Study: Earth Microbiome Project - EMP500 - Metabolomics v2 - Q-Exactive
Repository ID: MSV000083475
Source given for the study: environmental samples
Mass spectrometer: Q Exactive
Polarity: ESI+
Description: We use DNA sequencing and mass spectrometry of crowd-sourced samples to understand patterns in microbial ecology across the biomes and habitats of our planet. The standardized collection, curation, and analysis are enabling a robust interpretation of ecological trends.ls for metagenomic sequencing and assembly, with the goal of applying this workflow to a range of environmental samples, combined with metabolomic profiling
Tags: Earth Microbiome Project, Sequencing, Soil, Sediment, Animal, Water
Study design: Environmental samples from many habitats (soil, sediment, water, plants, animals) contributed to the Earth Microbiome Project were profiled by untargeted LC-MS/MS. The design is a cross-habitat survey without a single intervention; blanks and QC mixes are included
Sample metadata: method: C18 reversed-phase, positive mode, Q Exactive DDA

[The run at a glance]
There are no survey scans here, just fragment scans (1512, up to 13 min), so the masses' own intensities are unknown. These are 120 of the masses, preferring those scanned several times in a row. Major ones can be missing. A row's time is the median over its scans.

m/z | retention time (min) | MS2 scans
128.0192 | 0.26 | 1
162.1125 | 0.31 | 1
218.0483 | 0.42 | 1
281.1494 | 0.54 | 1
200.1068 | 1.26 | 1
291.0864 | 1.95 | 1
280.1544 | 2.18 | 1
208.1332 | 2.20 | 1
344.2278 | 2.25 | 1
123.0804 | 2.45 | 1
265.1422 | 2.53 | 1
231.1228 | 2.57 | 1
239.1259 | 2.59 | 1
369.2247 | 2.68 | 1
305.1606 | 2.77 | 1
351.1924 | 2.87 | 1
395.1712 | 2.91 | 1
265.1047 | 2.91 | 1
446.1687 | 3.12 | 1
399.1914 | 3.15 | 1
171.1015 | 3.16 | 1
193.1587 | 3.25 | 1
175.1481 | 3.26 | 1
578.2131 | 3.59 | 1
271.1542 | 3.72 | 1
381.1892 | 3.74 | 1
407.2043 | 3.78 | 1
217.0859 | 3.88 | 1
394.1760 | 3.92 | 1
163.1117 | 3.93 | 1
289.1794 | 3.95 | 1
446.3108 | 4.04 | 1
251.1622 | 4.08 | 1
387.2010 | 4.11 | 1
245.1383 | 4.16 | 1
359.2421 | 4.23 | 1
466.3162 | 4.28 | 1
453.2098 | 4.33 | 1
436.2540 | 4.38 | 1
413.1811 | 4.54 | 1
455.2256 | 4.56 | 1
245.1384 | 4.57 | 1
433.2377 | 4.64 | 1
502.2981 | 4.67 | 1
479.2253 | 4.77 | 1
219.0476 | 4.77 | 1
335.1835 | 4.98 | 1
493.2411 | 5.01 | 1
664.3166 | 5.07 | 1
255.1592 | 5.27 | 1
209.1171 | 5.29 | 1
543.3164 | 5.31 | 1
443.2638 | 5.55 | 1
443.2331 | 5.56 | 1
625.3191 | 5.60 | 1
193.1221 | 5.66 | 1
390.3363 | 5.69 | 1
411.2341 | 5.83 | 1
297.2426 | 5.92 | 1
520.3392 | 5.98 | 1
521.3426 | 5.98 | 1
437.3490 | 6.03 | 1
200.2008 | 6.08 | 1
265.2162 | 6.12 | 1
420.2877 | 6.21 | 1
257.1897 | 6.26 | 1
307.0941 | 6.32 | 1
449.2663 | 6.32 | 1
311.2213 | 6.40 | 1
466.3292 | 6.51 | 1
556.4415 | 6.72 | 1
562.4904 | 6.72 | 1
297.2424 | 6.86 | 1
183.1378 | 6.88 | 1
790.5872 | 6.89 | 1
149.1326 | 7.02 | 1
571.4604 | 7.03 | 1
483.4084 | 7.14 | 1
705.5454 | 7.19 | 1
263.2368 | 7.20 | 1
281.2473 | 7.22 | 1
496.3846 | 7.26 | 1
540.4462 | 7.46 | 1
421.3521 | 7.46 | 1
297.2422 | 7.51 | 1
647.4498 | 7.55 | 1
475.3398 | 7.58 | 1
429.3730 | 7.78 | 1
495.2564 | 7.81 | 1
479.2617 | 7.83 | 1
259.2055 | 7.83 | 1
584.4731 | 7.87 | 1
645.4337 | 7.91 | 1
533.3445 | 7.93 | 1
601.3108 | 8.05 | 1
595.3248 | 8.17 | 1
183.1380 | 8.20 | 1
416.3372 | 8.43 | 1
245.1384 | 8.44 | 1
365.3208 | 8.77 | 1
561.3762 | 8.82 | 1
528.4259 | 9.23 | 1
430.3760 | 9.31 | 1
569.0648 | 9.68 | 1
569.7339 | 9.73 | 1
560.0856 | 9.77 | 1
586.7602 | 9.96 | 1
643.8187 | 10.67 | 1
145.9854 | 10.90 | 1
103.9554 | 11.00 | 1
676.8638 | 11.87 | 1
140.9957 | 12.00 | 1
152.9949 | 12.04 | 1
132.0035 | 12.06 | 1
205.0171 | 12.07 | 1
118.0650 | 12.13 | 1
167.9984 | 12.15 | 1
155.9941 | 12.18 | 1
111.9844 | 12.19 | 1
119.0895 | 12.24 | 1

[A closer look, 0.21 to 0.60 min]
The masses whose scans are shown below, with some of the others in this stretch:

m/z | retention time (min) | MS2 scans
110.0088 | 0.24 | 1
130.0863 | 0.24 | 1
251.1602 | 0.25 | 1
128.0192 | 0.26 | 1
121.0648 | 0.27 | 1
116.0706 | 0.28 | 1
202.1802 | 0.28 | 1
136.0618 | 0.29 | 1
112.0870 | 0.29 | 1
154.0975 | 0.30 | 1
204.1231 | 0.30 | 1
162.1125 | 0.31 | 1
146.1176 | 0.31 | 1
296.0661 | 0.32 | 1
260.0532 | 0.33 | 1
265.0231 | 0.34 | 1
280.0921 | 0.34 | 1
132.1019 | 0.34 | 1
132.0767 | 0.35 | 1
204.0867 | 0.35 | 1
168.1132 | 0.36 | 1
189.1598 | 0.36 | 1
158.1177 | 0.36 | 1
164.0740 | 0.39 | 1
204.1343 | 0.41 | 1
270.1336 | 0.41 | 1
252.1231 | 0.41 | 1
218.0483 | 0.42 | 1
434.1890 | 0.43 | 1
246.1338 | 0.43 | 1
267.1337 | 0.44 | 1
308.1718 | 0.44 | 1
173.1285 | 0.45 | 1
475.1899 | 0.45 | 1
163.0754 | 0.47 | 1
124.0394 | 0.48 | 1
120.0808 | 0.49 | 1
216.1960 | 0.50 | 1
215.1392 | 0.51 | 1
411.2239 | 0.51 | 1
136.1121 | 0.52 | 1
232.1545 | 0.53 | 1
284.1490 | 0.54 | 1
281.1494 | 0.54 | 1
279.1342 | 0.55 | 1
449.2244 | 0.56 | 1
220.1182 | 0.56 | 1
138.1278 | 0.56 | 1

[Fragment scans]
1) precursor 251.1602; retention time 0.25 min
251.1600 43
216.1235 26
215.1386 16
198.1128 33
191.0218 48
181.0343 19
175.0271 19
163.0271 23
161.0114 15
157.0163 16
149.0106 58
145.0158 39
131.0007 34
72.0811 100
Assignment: Ion formula C10H23N2O5+; adduct and structure open. This ion alone may not settle the call. Some main peaks are unassigned, so the spectrum may be mixed.

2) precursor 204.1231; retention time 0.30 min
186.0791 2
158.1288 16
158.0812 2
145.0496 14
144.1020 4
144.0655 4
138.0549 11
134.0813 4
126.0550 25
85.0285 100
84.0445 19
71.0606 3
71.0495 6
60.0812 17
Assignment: Tentatively Acetylcarnitine, CC(=O)OC(CC(=O)O)C[N+](C)(C)C or a related isomer (C9H18NO4, [M]+).
Assigned peaks:
145.0496 C6H9O4+ loss of C3H9N
144.0655 C6H10NO3+ loss of C3H8O
138.0549 C7H8NO2+
134.0813 C5H12NO3+ loss of C4H6O
126.0550 C6H8NO2+
85.0285 C4H5O2+
84.0445 C4H6NO+
71.0495 C4H7O+
60.0812 C3H10N+

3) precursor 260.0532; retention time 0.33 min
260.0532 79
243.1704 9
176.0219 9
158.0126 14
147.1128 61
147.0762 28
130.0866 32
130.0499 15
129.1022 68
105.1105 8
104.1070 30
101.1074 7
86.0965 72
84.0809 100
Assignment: Tentative composition C6H15NO8P+. The call may need more than this one scan.
Chance of each structure for C6H14NO8P [M+H]+:
glycero-3-phosphoserine, NC(COP(=O)(O)OCC(O)CO)C(=O)O: 0.46
other: 0.54
Assigned peaks:
260.0532 C6H15NO8P+ precursor
130.0866 C6H12NO2+
130.0499 C5H8NO3+
104.1070 C5H14NO+
86.0965 C5H12N+
84.0809 C5H10N+

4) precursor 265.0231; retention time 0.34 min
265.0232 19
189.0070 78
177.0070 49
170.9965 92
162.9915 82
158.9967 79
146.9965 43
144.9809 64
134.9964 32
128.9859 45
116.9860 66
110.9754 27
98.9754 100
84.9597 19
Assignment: Likely calcium adduct ion: CaC7H13O8+.

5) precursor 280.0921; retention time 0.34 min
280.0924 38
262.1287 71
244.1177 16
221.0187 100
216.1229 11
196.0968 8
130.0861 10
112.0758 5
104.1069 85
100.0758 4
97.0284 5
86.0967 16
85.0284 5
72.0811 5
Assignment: Likely Glycero-3-phosphocholine, C[N+](C)(C)CCOP(=O)([O-])OCC(O)CO (C8H20NO6P, [M+Na]+). Class: Glycerophospholipids.
Chance of each structure for C8H20NO6P [M+Na]+:
Glycero-3-phosphocholine, C[N+](C)(C)CCOP(=O)([O-])OCC(O)CO: 0.80
other: 0.20
Assigned peaks:
280.0924 C8H20NNaO6P+ precursor
221.0187 C5H11NaO6P+ loss of C3H9N
130.0861 C6H12NO2+
112.0758 C6H10NO+
104.1069 C5H14NO+ choline
100.0758 C5H10NO+
97.0284 C5H5O2+
86.0967 C5H12N+
85.0284 C4H5O2+
72.0811 C4H10N+

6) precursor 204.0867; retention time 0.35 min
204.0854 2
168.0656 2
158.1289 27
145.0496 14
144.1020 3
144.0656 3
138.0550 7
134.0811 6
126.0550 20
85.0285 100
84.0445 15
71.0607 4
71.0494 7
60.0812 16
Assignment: Ion formula C8H14NO5+; adduct and structure open.
Assigned peaks:
204.0854 C8H14NO5+ precursor
145.0496 C6H9O4+ loss of C2H5NO
138.0550 C7H8NO2+
134.0811 C5H12NO3+ loss of C3H2O2
126.0550 C6H8NO2+ loss of C2H6O3
85.0285 C4H5O2+
84.0445 C4H6NO+
71.0494 C4H7O+
60.0812 C3H10N+

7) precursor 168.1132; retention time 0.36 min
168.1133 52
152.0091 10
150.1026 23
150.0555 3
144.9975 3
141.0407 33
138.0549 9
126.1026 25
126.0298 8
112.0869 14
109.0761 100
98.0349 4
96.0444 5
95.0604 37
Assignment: Ion C8H14N3O+, likely [M+H]+ of C8H13N3O; structure open.
Chance of each structure for C8H13N3O [M+H]+:
CC(=O)N(C)CCc1c[nH]cn1 (in silico): 0.21
other: 0.79
Assigned peaks:
168.1133 C8H14N3O+ precursor
150.1026 C8H12N3+ loss of H2O
126.1026 C6H12N3+ loss of C2H2O
112.0869 C5H10N3+ loss of C3H4O
109.0761 C6H9N2+ loss of C2H5NO
96.0444 C5H6NO+ loss of C3H8N2
95.0604 C5H7N2+ loss of C3H7NO

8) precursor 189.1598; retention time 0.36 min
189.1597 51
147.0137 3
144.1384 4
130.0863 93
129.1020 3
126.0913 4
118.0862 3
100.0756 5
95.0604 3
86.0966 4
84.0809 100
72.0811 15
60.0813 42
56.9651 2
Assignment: Ion formula C9H21N2O2+; adduct and structure open.
Assigned peaks:
189.1597 C9H21N2O2+ precursor
144.1384 C8H18NO+ loss of CH3NO
130.0863 C6H12NO2+ loss of C3H9N
100.0756 C5H10NO+ loss of C4H11NO
84.0809 C5H10N+
72.0811 C4H10N+
60.0813 C3H10N+

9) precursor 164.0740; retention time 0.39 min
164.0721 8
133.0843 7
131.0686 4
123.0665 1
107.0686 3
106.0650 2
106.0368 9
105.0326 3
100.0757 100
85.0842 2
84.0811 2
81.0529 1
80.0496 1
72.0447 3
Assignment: Ion formula C6H14NO2S+; adduct and structure open.
Assigned peaks:
164.0721 C6H14NO2S+ precursor
100.0757 C5H10NO+ loss of CH4OS

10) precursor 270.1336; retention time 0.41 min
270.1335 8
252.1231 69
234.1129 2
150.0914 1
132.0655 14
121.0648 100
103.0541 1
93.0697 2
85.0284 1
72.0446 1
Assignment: Ion C13H20NO5+, likely [M+H]+ of C13H19NO5; structure open.
Assigned peaks:
270.1335 C13H20NO5+ precursor
252.1231 C13H18NO4+ loss of H2O
132.0655 C5H10NO3+
121.0648 C8H9O+

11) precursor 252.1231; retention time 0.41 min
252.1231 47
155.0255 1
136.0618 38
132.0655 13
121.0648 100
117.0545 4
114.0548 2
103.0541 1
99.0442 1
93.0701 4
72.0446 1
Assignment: Appears at about the same time as scan 10, and the two masses fit one molecule, C13H19NO5, as [M+H]+ there and [M+H-H2O]+ here. That would make the ion C13H18NO4+.
Assigned peaks:
252.1231 C13H18NO4+ precursor
132.0655 C5H10NO3+
121.0648 C8H9O+

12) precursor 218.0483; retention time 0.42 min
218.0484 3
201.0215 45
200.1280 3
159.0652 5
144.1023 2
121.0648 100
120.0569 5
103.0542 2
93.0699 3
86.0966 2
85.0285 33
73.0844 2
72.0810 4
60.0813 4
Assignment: Ion formula C8H12NO4S+; adduct and structure open.
Assigned peaks:
218.0484 C8H12NO4S+ precursor
201.0215 C8H9O4S+ loss of NH3
159.0652 C7H11O4+ loss of CHNS
121.0648 C8H9O+ loss of H3NO3S
85.0285 C4H5O2+

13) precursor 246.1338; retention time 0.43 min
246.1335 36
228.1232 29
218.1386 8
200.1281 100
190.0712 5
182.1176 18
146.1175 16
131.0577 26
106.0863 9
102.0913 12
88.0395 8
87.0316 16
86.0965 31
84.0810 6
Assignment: Ion formula C11H20NO5+; adduct and structure open.
Assigned peaks:
246.1335 C11H20NO5+ precursor
228.1232 C11H18NO4+ loss of H2O
218.1386 C10H20NO4+ loss of CO
200.1281 C10H18NO3+ loss of CH2O2
190.0712 C7H12NO5+ loss of C4H8
182.1176 C10H16NO2+ loss of CH2O2 + H2O
146.1175 C7H16NO2+
106.0863 C4H12NO2+
102.0913 C5H12NO+
88.0395 C3H6NO2+
86.0965 C5H12N+
84.0810 C5H10N+

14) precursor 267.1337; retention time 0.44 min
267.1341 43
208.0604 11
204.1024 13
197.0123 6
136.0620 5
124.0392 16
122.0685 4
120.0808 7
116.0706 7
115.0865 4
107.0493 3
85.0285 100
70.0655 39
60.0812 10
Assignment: Ion formula C13H19N2O4+; adduct and structure open.
Assigned peaks:
267.1341 C13H19N2O4+ precursor
208.0604 C10H10NO4+ loss of C3H9N
204.1024 C12H14NO2+ loss of CH5NO2
124.0392 C6H6NO2+
120.0808 C8H10N+
116.0706 C5H10NO2+
115.0865 C5H11N2O+
85.0285 C4H5O2+
70.0655 C4H8N+
60.0812 C3H10N+

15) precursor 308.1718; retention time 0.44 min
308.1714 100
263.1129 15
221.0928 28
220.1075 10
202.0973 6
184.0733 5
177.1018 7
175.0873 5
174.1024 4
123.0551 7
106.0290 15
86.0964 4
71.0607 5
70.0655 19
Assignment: Tentative composition C14H22N5O3+.
Assigned peaks:
308.1714 C14H22N5O3+ precursor
263.1129 C12H15N4O3+ loss of C2H7N
221.0928 C11H13N2O3+ loss of C3H9N3
220.1075 C11H14N3O2+ loss of C3H8N2O
202.0973 C11H12N3O+
177.1018 C10H13N2O+
175.0873 C10H11N2O+
174.1024 C10H12N3+
123.0551 C6H7N2O+
106.0290 C6H4NO+
86.0964 C5H12N+
71.0607 C3H7N2+
70.0655 C4H8N+

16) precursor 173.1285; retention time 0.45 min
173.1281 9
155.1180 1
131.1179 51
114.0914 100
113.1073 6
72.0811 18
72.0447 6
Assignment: Neutral formula C8H16N2O2 ([M+H]+); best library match N-(4-acetamidobutyl)acetamide, SMILES CC(=O)NCCCCNC(C)=O.
Assigned peaks:
173.1281 C8H17N2O2+ precursor
155.1180 C8H15N2O+ loss of H2O
131.1179 C6H15N2O+ loss of C2H2O
114.0914 C6H12NO+ loss of C2H5NO
113.1073 C6H13N2+ loss of C2H4O2
72.0811 C4H10N+
72.0447 C3H6NO+

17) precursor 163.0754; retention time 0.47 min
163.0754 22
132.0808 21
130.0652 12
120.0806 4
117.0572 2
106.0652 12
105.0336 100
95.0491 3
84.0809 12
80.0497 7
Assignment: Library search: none. No confident formula. Small ions: 106.0652 C7H8N+, 84.0809 C5H10N+.

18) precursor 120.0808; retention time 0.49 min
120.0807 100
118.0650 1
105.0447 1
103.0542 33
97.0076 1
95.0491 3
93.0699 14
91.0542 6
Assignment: Ion formula C8H10N+; adduct and structure open.
Assigned peaks:
120.0807 C8H10N+ precursor
103.0542 C8H7+ loss of NH3
93.0699 C7H9+ loss of HCN
91.0542 C7H7+ loss of CH3N

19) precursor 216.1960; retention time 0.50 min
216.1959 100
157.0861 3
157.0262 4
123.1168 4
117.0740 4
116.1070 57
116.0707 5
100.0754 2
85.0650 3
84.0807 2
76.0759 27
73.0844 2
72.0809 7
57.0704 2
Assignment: Ion C12H26NO2+, likely [M+H]+ of C12H25NO2; structure open.
Assigned peaks:
216.1959 C12H26NO2+ precursor
123.1168 C9H15+
116.1070 C6H14NO+
116.0707 C5H10NO2+
85.0650 C5H9O+
76.0759 C3H10NO+
72.0809 C4H10N+

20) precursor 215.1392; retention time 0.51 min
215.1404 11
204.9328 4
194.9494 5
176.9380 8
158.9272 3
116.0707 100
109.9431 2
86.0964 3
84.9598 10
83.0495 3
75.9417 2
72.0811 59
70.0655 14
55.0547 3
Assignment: Ion C10H19N2O3+, likely [M+H]+ of C10H18N2O3; structure open.
Chance of each structure for C10H18N2O3 [M+H]+:
Valylproline, CC(C)C(N)C(=O)N1CCCC1C(=O)O: 0.13
1-[(2S)-2-aminopentanoyl]pyrrolidine-2-carboxylic acid, CCCC(N)C(=O)N1CCCC1C(=O)O (in silico): 0.05
other: 0.82
Assigned peaks:
215.1404 C10H19N2O3+ precursor
116.0707 C5H10NO2+ loss of C5H9NO
72.0811 C4H10N+
70.0655 C4H8N+

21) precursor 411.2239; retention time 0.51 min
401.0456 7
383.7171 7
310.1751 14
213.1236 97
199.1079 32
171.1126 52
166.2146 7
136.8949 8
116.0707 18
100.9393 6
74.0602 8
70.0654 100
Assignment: Ion C19H31N4O6+, likely [M+H]+ of C19H30N4O6; structure open. Class: Polypeptides.
Chance of each structure for C19H30N4O6 [M+H]+:
CC(O)C(N)C(=O)N1CCCC1C(=O)N1CCCC1C(=O)N1CCCC1C(=O)O (in silico): 0.22
other: 0.78
Assigned peaks:
310.1751 C15H24N3O4+
213.1236 C10H17N2O3+
199.1079 C9H15N2O3+
171.1126 C8H15N2O2+
116.0707 C5H10NO2+
74.0602 C3H8NO+
70.0654 C4H8N+

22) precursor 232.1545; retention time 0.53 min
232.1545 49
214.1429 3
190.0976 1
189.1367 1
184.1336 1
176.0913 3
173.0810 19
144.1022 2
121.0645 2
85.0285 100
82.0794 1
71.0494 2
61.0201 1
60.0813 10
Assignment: CAR 4:0, C11H22NO4, [M]+ (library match). The spectrum gives chain length, not branching or attachment site.
Assigned peaks:
232.1545 C11H22NO4+ precursor
173.0810 C8H13O4+ loss of C3H9N
144.1022 C7H14NO2+ loss of C4H8O2
85.0285 C4H5O2+
71.0494 C4H7O+
60.0813 C3H10N+

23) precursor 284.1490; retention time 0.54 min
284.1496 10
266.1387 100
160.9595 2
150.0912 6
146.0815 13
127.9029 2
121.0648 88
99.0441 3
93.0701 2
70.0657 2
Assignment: Ion C14H22NO5+, likely [M+H]+ of C14H21NO5; structure open.
Assigned peaks:
284.1496 C14H22NO5+ precursor
266.1387 C14H20NO4+ loss of H2O
150.0912 C9H12NO+
146.0815 C6H12NO3+
121.0648 C8H9O+

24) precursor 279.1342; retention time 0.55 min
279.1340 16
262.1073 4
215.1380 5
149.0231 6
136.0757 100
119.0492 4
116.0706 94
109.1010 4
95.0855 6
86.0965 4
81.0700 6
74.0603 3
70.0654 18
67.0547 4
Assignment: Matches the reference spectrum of tyrosyl-proline. Formula C14H18N2O4, ion [M+H]+, structure NC(Cc1ccc(O)cc1)C(=O)N1CCCC1C(=O)O. Isomers are not excluded.
Assigned peaks:
279.1340 C14H19N2O4+ precursor
262.1073 C14H16NO4+ loss of NH3
136.0757 C8H10NO+ tyrosine immonium
119.0492 C8H7O+
116.0706 C5H10NO2+
70.0654 C4H8N+ pyrrolinium (proline/pyrrolidine immonium)

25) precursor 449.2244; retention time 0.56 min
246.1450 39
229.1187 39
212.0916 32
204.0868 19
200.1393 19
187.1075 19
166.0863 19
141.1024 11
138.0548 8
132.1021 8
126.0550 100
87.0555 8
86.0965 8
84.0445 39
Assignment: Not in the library, but it fragments like Aspartylglycosamine (CC(=O)NC1C(NC(=O)CC(N)C(=O)O)OC(CO)C(O)C1O) offset by +113.0841 = +C6H11NO. Ion C18H33N4O9+, neutral C18H32N4O9. The link is tentative.
Assigned peaks:
246.1450 C10H20N3O4+
229.1187 C10H17N2O4+
204.0868 C8H14NO5+
200.1393 C9H18N3O2+
187.1075 C8H15N2O3+
138.0548 C7H8NO2+
126.0550 C6H8NO2+
87.0555 C3H7N2O+
84.0445 C4H6NO+

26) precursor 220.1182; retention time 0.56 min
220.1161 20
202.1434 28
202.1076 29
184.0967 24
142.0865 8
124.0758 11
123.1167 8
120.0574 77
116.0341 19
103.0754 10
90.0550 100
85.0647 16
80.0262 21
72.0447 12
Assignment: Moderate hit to pantothenic acid, OC(C(=O)NCCC(=O)O)C(C)(C)CO; C9H17NO5 as [M+H]+. The formula is firmer than the structure.
Assigned peaks:
220.1161 C9H18NO5+ precursor
202.1076 C9H16NO4+ loss of H2O
184.0967 C9H14NO3+ loss of 2 H2O
142.0865 C7H12NO2+ loss of C2H6O3
124.0758 C7H10NO+
116.0341 C4H6NO3+
103.0754 C5H11O2+
90.0550 C3H8NO2+
85.0647 C5H9O+
72.0447 C3H6NO+

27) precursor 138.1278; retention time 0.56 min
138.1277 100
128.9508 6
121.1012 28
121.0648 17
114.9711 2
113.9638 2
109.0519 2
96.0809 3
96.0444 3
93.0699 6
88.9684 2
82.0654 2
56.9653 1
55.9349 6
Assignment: Ion formula C9H16N+; adduct and structure open.
Assigned peaks:
138.1277 C9H16N+ precursor
121.1012 C9H13+ loss of NH3
96.0809 C6H10N+ loss of C3H6
93.0699 C7H9+ loss of C2H7N
82.0654 C5H8N+ loss of C4H8

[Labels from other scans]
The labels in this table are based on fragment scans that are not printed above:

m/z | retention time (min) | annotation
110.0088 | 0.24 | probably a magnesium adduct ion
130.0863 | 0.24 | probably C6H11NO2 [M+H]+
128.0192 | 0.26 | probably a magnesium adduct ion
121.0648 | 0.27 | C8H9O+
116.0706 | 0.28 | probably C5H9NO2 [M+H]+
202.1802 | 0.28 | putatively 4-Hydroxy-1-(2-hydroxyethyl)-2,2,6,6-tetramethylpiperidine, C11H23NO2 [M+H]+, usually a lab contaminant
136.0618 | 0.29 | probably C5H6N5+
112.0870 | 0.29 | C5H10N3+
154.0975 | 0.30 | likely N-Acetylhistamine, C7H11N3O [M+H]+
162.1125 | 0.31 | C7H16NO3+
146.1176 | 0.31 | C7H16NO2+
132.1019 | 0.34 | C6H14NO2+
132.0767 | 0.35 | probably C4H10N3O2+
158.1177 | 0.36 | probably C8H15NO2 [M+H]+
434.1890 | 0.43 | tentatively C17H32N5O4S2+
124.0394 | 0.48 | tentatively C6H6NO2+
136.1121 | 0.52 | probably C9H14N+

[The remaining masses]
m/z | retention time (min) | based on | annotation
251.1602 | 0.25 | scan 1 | probably C10H23N2O5+ (the spectrum may be mixed)
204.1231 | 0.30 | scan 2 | tentatively Acetylcarnitine or an isomer, C9H18NO4 [M]+
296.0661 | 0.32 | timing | probably [M+K]+ of the molecule that gives 280.0921 (likely Glycero-3-phosphocholine)
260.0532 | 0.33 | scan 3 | tentatively C6H15NO8P+
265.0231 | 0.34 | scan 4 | probably a calcium adduct ion
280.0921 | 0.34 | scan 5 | likely Glycero-3-phosphocholine, C8H20NO6P [M+Na]+
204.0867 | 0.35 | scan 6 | C8H14NO5+
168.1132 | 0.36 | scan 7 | probably C8H13N3O [M+H]+
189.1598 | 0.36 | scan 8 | C9H21N2O2+
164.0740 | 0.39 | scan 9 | C6H14NO2S+
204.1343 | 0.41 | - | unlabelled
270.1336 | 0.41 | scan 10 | probably C13H19NO5 [M+H]+
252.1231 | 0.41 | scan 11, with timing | probably [M+H-H2O]+ of the molecule that gives 270.1336 (C13H19NO5)
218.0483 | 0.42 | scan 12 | C8H12NO4S+
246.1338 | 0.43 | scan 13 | C11H20NO5+
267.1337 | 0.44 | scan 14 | C13H19N2O4+
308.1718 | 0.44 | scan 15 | tentatively C14H22N5O3+
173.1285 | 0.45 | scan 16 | putatively N-(4-acetamidobutyl)acetamide, C8H16N2O2 [M+H]+
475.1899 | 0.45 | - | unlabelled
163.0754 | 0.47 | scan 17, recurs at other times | unlabelled (perhaps background, or a peak's tail)
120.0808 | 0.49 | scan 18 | C8H10N+
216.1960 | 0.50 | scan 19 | probably C12H25NO2 [M+H]+
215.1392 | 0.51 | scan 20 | probably C10H18N2O3 [M+H]+
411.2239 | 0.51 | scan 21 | probably C19H30N4O6 [M+H]+
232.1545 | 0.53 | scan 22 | putatively CAR 4:0, C11H22NO4 [M]+
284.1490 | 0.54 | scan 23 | probably C14H21NO5 [M+H]+
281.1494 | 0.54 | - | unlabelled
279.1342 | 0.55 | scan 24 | putatively tyrosyl-proline, C14H18N2O4 [M+H]+
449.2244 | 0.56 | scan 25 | C18H33N4O9+
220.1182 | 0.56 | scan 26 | tentatively pantothenic acid or an isomer, C9H17NO5 [M+H]+
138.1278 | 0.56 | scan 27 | C9H16N+

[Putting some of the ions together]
- At 0.34 min, 2 masses probably come from one molecule, likely Glycero-3-phosphocholine (C8H20NO6P): 280.0921 [M+Na]+ and 296.0661 [M+K]+.
- At 0.41 min, 2 masses probably come from one molecule, C13H19NO5: 270.1336 [M+H]+ and 252.1231 [M+H-H2O]+.